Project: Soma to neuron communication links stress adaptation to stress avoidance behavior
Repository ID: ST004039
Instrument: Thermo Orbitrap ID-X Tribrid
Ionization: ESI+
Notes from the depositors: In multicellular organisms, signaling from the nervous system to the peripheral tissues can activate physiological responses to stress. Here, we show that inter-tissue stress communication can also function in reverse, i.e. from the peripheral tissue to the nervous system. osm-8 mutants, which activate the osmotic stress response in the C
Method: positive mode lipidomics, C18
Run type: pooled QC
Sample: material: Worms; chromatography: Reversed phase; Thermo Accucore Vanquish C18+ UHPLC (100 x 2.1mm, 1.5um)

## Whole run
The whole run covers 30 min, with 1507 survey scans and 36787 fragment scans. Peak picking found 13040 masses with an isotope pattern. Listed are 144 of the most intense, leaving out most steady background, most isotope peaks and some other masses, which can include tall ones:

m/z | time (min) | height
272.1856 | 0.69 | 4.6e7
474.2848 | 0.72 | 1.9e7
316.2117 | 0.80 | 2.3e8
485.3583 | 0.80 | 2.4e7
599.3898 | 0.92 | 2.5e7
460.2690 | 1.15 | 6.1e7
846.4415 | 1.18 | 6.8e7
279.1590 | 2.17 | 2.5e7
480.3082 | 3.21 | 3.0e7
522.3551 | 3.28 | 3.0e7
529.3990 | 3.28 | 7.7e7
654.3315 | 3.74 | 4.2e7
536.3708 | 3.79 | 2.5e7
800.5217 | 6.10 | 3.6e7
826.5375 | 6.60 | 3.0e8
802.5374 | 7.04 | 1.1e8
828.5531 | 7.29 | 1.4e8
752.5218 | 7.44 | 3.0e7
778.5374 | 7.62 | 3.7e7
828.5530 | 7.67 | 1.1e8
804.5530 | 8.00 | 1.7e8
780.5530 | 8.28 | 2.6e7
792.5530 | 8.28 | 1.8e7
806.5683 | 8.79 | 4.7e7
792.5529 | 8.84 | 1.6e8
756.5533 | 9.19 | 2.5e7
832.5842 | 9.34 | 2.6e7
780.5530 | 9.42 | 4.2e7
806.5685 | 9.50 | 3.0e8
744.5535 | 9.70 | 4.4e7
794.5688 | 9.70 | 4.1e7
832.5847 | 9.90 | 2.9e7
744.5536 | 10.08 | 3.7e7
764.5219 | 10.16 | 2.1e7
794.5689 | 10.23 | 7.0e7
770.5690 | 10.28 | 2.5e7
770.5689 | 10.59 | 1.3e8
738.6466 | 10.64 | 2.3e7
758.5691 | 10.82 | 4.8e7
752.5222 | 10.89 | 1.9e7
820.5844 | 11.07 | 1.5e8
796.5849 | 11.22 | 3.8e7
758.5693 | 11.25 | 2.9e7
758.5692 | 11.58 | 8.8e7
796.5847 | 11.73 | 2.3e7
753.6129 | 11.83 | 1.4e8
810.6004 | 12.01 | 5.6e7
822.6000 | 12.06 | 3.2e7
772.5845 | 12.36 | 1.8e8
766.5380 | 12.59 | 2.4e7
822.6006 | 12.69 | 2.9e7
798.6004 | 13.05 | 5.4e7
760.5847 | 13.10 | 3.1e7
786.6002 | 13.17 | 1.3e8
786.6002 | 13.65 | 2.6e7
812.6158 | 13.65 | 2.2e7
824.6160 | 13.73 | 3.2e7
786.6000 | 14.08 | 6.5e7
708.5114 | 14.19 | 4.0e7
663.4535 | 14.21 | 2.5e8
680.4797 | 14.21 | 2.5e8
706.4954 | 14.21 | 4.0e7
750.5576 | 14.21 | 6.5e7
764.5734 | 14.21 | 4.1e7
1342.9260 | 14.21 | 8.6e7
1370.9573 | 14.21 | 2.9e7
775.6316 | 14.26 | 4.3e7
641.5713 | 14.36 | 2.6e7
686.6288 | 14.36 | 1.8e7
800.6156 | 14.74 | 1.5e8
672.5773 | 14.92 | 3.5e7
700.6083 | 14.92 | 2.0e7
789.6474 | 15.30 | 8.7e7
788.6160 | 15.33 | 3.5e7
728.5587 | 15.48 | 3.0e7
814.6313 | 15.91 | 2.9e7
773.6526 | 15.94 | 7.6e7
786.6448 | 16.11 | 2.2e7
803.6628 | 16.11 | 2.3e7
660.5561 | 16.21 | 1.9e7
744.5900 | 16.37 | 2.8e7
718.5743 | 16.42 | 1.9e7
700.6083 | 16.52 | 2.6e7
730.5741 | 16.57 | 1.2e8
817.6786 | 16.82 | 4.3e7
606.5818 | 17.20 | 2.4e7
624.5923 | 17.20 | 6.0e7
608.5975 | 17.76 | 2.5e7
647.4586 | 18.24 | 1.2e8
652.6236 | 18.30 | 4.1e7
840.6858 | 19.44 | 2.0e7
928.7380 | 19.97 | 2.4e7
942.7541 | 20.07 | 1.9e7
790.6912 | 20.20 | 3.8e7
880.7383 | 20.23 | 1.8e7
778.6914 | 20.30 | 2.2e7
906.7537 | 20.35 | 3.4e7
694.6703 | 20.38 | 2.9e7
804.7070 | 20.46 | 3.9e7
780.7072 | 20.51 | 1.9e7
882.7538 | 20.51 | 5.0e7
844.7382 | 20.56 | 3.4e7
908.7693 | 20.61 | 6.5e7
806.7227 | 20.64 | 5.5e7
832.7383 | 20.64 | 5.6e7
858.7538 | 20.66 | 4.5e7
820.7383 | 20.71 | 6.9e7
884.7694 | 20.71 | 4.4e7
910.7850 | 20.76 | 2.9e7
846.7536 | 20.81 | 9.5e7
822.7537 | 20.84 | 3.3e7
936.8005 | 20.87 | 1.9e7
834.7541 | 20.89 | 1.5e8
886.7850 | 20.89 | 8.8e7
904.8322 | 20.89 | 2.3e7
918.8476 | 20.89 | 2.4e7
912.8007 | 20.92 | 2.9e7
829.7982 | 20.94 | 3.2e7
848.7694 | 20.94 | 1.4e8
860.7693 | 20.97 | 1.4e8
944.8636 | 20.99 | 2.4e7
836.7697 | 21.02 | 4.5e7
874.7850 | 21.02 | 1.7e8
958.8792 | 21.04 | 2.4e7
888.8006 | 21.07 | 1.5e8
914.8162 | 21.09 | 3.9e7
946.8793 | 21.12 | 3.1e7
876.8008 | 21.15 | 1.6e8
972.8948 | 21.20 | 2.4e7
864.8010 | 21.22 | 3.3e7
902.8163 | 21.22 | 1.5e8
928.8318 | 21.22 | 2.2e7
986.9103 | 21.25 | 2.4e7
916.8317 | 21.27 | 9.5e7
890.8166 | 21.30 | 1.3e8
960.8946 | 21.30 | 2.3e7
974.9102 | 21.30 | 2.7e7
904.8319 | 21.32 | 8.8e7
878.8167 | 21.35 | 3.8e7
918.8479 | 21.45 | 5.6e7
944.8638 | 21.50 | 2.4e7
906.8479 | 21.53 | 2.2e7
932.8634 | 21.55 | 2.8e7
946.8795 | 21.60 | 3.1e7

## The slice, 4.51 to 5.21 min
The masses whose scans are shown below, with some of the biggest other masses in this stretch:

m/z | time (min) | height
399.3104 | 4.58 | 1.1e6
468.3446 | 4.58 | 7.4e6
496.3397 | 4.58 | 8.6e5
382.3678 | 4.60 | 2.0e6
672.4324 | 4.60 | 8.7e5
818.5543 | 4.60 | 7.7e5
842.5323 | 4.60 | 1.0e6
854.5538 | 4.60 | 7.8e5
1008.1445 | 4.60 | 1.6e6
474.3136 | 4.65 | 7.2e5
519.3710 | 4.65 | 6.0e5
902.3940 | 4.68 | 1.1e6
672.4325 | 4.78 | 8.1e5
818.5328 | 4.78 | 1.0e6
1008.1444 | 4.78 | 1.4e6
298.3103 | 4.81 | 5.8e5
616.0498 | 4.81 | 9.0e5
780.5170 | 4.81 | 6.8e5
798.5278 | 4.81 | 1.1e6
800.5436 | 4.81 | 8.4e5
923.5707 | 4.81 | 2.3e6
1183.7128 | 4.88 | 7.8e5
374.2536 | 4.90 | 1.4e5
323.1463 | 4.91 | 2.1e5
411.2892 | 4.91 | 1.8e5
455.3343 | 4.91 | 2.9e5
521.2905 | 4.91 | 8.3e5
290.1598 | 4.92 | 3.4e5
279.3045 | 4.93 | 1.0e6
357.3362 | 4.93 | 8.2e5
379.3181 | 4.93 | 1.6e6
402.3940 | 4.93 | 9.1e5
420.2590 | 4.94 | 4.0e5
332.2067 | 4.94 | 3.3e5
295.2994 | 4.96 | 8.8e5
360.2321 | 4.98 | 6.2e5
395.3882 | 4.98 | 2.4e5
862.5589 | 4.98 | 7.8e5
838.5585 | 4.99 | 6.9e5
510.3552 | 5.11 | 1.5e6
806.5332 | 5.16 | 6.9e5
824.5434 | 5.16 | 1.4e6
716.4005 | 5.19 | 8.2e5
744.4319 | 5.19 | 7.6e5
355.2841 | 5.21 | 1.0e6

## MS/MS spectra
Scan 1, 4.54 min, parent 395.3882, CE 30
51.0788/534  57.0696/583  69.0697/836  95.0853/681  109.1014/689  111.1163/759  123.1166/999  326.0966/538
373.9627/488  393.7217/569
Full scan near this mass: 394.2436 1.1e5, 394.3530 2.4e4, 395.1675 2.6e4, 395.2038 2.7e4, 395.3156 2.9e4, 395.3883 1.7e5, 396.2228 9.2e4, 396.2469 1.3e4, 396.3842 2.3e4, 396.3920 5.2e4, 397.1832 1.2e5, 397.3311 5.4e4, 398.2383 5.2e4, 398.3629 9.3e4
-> A weak lead: FA 26:1, C26H50O2, [M+H]+.
Assigned peaks:
- 57.0696: C4H9+
- 69.0697: C5H9+
- 95.0853: C7H11+
- 109.1014: C8H13+
- 111.1163: C8H15+
- 123.1166: C9H15+

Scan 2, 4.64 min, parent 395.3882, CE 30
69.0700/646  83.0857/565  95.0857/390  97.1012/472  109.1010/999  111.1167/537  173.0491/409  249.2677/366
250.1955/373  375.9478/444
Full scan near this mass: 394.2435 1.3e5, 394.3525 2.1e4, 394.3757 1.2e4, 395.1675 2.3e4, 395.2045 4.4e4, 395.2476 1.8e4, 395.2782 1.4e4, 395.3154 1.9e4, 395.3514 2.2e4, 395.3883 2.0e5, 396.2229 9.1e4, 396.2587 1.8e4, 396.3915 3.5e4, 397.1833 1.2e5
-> Ion formula C26H51O2+; adduct and structure open.
Assigned peaks:
- 69.0700: C5H9+
- 83.0857: C6H11+
- 95.0857: C7H11+
- 97.1012: C7H13+
- 109.1010: C8H13+
- 111.1167: C8H15+

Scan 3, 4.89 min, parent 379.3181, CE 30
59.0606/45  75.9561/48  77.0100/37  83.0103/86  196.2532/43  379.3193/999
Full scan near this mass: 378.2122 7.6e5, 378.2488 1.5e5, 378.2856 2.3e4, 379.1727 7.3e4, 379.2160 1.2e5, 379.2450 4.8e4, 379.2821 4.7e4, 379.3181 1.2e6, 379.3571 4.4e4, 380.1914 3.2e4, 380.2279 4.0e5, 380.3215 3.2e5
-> Ion formula C22H44NaO3+; adduct and structure open. This ion alone may not settle the call.

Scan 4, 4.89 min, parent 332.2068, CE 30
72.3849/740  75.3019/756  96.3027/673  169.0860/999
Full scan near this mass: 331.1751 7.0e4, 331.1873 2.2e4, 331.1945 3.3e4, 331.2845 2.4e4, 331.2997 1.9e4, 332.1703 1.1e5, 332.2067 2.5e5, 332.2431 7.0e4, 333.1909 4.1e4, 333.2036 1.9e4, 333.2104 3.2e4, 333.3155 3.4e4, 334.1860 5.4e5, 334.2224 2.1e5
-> Ion formula probably C16H30NO6+. This ion alone may not settle the call. Much of the strong signal is not assigned to this ion.

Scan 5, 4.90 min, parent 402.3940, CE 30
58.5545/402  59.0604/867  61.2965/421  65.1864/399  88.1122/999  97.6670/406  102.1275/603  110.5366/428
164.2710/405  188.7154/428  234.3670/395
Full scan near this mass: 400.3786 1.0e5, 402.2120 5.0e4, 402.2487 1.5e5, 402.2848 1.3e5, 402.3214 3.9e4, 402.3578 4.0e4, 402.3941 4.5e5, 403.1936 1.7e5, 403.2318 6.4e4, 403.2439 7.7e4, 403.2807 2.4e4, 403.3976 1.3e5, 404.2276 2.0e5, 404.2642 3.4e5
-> Ion formula C24H52NO3+; adduct and structure open. A better scan would help confirm this. Much of the strong signal is not assigned to this ion. The spectrum may be mixed.

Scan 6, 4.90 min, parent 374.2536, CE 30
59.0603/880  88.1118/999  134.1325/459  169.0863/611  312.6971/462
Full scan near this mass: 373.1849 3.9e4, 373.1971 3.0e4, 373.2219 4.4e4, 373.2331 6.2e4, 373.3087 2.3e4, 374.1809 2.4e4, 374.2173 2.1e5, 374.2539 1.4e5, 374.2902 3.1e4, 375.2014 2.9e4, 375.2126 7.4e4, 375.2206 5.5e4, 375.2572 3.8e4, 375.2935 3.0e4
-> Ion formula probably C19H36NO6+. A better scan would help confirm this. Much of the strong signal is not assigned to this ion. The spectrum may be mixed.

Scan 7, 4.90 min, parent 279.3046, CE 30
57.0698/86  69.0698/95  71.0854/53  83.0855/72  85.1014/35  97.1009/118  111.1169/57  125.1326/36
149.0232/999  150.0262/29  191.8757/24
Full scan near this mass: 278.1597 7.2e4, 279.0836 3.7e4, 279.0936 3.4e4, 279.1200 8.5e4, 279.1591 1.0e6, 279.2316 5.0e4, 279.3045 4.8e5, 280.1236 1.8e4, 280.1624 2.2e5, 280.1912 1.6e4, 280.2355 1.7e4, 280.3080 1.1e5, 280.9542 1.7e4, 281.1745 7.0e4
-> Ion formula C20H39+; adduct and structure open. A better scan would help confirm this. Much of the strong signal is not assigned to this ion. The spectrum may be mixed.

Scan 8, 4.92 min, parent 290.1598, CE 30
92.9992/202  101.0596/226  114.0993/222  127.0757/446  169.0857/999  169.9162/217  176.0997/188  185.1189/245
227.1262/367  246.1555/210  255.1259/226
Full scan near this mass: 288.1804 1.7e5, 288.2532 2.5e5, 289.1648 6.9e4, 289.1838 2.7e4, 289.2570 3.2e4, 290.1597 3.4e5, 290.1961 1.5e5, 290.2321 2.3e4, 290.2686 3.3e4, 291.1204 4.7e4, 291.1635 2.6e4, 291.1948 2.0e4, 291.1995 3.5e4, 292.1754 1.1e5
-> Ion formula C13H24NO6+; adduct and structure open. A better scan would help confirm this.

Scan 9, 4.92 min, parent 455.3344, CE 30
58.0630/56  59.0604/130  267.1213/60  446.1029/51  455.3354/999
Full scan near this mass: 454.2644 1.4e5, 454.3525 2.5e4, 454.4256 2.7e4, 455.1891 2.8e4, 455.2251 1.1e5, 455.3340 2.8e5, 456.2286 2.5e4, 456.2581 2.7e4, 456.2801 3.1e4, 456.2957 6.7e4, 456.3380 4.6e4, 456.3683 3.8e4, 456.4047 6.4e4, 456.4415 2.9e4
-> Ion formula probably C24H48NaO6+. This ion alone may not settle the call.

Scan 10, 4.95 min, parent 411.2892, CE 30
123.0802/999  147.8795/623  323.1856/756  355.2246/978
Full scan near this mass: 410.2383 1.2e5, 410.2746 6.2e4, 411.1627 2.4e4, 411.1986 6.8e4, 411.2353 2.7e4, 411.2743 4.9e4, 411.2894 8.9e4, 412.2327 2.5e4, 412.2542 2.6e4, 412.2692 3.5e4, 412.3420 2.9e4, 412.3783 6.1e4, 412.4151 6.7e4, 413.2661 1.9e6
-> Ion formula probably C27H39O3+. The spectrum may be mixed.

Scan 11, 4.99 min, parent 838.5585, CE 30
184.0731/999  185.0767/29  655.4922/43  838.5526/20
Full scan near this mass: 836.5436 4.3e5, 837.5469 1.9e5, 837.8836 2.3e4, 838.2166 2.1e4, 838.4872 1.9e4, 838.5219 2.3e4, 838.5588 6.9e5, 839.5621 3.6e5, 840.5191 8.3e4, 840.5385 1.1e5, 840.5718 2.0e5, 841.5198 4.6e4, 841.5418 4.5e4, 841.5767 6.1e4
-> [M+H]+ of C46H80NO10P; a weak lead is CCCCCCCCC=CCC=CC=CC(O)CCCC(=O)OCC(COP(=O)([O-])OCC[N+](C)(C)C)OC(=O)CCCCCCCCc1oc(CCC)c(C)c1C or something close to it. Likely class: Glycerophospholipids.
Assigned peaks:
- 184.0731: C5H15NO4P+
- 655.4922: C41H67O6+
- 838.5526: precursor

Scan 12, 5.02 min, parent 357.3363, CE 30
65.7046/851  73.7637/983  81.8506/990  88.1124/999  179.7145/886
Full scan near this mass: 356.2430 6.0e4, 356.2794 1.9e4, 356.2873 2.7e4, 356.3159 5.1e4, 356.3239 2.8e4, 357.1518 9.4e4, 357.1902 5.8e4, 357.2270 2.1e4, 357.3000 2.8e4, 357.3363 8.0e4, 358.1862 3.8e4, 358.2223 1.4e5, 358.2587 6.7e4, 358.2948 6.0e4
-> Ion formula C22H45O3+; adduct and structure open. A better scan would help confirm this. Much of the strong signal is not assigned to this ion. The spectrum may be mixed.

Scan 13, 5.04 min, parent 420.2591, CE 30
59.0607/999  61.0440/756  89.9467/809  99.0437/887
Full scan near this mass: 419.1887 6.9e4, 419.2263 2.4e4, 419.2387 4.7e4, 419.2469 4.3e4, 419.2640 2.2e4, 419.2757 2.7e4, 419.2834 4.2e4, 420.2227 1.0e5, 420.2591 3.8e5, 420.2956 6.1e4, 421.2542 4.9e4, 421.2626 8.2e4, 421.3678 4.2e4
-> Ion formula probably C20H38NO8+. A better scan would help confirm this. Much of the strong signal is not assigned to this ion.

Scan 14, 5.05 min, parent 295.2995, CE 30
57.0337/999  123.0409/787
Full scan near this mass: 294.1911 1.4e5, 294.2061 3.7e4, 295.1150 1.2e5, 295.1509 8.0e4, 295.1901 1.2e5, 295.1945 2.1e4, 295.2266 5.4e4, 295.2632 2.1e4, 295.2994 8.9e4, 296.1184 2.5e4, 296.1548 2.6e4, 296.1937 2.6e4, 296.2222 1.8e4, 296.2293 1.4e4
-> Ion formula probably C20H39O+. A better scan would help confirm this. The spectrum may be mixed.
Assigned peaks:
- 57.0337: C3H5O+

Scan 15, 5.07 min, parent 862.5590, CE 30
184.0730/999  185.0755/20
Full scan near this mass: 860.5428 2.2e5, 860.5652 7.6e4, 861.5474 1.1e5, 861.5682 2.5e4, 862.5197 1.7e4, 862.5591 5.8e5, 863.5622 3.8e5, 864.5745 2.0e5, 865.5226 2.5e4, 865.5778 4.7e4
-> Ion formula probably C48H81NO10P+. Likely class: Glycerophospholipids.
Ranked candidates for C48H80NO10P [M+H]+:
- CCCCCC=CCC=CCC=CC=CC(=O)CCCC(=O)OC(COC(=O)CCCCCCCCc1oc(CCCCC)c(C)c1C)COP(=O)([O-])OCC[N+](C)(C)C 0.04
- CCCCCC=CCC=CCC=CC=CC(=O)CCCC(=O)OC(COC(=O)CCCCCCCCCCc1oc(CCC)c(C)c1C)COP(=O)([O-])OCC[N+](C)(C)C 0.04
- CCC=CC(O)CC=CC=CCC=CCC=CCCCC(=O)OC(COC(=O)CCCCCCCCc1oc(CCCCC)c(C)c1C)COP(=O)([O-])OCC[N+](C)(C)C 0.03
- CCCCCC=CCC=CCC=CC=CC(=O)CCCC(=O)OCC(COP(=O)([O-])OCC[N+](C)(C)C)OC(=O)CCCCCCCCc1oc(CCCCC)c(C)c1C 0.03
- other 0.86
Assigned peaks:
- 184.0730: C5H15NO4P+

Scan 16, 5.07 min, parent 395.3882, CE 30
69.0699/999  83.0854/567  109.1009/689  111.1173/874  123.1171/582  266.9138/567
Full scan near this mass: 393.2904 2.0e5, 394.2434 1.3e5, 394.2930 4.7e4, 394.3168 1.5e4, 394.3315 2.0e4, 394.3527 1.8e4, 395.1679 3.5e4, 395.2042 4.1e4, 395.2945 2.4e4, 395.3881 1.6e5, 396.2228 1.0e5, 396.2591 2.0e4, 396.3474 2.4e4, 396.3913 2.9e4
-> Ion formula C26H51O2+; adduct and structure open.
Assigned peaks:
- 69.0699: C5H9+
- 83.0854: C6H11+
- 109.1009: C8H13+
- 111.1173: C8H15+
- 123.1171: C9H15+

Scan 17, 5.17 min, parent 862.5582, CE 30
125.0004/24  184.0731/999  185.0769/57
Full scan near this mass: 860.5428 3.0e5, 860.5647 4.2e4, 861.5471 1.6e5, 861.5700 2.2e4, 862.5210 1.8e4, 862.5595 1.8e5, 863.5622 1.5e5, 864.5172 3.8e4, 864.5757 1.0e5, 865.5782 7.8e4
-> Ion formula probably C48H81NO10P+. Likely class: Glycerophospholipids.
Ranked candidates for C48H80NO10P [M+H]+:
- CCCCCC=CCC=CCC=CC=CC(=O)CCCC(=O)OC(COC(=O)CCCCCCCCc1oc(CCCCC)c(C)c1C)COP(=O)([O-])OCC[N+](C)(C)C 0.04
- CCCCCC=CCC=CCC=CC=CC(=O)CCCC(=O)OC(COC(=O)CCCCCCCCCCc1oc(CCC)c(C)c1C)COP(=O)([O-])OCC[N+](C)(C)C 0.04
- CCC=CC(O)CC=CC=CCC=CCC=CCCCC(=O)OC(COC(=O)CCCCCCCCc1oc(CCCCC)c(C)c1C)COP(=O)([O-])OCC[N+](C)(C)C 0.03
- CCCCCC=CCC=CCC=CC=CC(=O)CCCC(=O)OCC(COP(=O)([O-])OCC[N+](C)(C)C)OC(=O)CCCCCCCCc1oc(CCCCC)c(C)c1C 0.03
- other 0.86
Assigned peaks:
- 184.0731: C5H15NO4P+

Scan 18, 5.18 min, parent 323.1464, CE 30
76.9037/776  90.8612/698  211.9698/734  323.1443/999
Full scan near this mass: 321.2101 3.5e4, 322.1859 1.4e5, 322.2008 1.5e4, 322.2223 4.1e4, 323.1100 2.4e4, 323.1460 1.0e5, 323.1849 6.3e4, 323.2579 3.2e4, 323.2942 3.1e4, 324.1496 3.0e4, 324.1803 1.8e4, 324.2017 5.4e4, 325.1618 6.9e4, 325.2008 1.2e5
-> Ion formula probably C15H24NaO6+. This ion alone may not settle the call. Much of the strong signal is not assigned to this ion. The spectrum may be mixed.

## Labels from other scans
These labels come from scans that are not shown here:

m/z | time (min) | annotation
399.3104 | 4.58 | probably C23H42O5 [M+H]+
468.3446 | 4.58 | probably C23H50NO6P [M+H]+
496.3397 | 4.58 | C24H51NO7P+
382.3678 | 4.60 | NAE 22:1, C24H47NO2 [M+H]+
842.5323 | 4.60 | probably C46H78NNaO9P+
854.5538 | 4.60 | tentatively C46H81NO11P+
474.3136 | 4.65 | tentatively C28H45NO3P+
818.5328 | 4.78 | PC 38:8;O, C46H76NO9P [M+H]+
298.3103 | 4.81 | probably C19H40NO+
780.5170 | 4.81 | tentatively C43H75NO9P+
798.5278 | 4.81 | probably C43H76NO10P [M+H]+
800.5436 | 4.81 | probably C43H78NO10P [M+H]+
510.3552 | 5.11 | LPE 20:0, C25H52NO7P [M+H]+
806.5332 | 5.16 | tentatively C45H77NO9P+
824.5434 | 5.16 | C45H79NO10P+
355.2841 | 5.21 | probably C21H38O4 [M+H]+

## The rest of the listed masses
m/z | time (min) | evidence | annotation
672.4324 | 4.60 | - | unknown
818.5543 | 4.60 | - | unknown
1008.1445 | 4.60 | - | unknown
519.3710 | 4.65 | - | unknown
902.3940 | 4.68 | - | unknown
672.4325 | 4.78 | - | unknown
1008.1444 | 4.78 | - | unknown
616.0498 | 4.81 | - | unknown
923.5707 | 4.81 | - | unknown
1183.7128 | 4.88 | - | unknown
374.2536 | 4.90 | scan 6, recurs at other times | tentatively C19H36NO6+ (the spectrum may be mixed) (perhaps background, or a peak's tail)
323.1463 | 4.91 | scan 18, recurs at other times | tentatively C15H24NaO6+ (the spectrum may be mixed) (perhaps background, or a peak's tail)
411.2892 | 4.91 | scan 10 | tentatively C27H39O3+ (the spectrum may be mixed)
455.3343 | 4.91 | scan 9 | tentatively C24H48NaO6+
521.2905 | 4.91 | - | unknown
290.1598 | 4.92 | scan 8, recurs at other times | probably C13H24NO6+ (perhaps background, or a peak's tail)
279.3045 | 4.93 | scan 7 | probably C20H39+ (the spectrum may be mixed)
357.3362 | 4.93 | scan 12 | probably C22H45O3+ (the spectrum may be mixed)
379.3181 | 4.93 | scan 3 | probably C22H44NaO3+
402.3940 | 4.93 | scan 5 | probably C24H52NO3+ (the spectrum may be mixed)
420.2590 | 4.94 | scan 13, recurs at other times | tentatively C20H38NO8+ (the spectrum may be mixed) (perhaps background, or a peak's tail)
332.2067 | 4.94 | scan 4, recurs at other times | tentatively C16H30NO6+ (the spectrum may be mixed) (perhaps background, or a peak's tail)
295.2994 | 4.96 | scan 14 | tentatively C20H39O+ (the spectrum may be mixed)
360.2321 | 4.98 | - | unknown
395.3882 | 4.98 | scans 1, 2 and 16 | tentatively FA 26:1, C26H50O2 [M+H]+
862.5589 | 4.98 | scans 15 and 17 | tentatively C48H81NO10P+
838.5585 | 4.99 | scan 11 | tentatively CCCCCCCCC=CCC=CC=CC(O)CCCC(=O)OCC(COP(=O)([O-])OCC[N+](C)(C)C)OC(=O)CCCCCCCCc1oc(CCC)c(C)c1C or an isomer, C46H80NO10P [M+H]+
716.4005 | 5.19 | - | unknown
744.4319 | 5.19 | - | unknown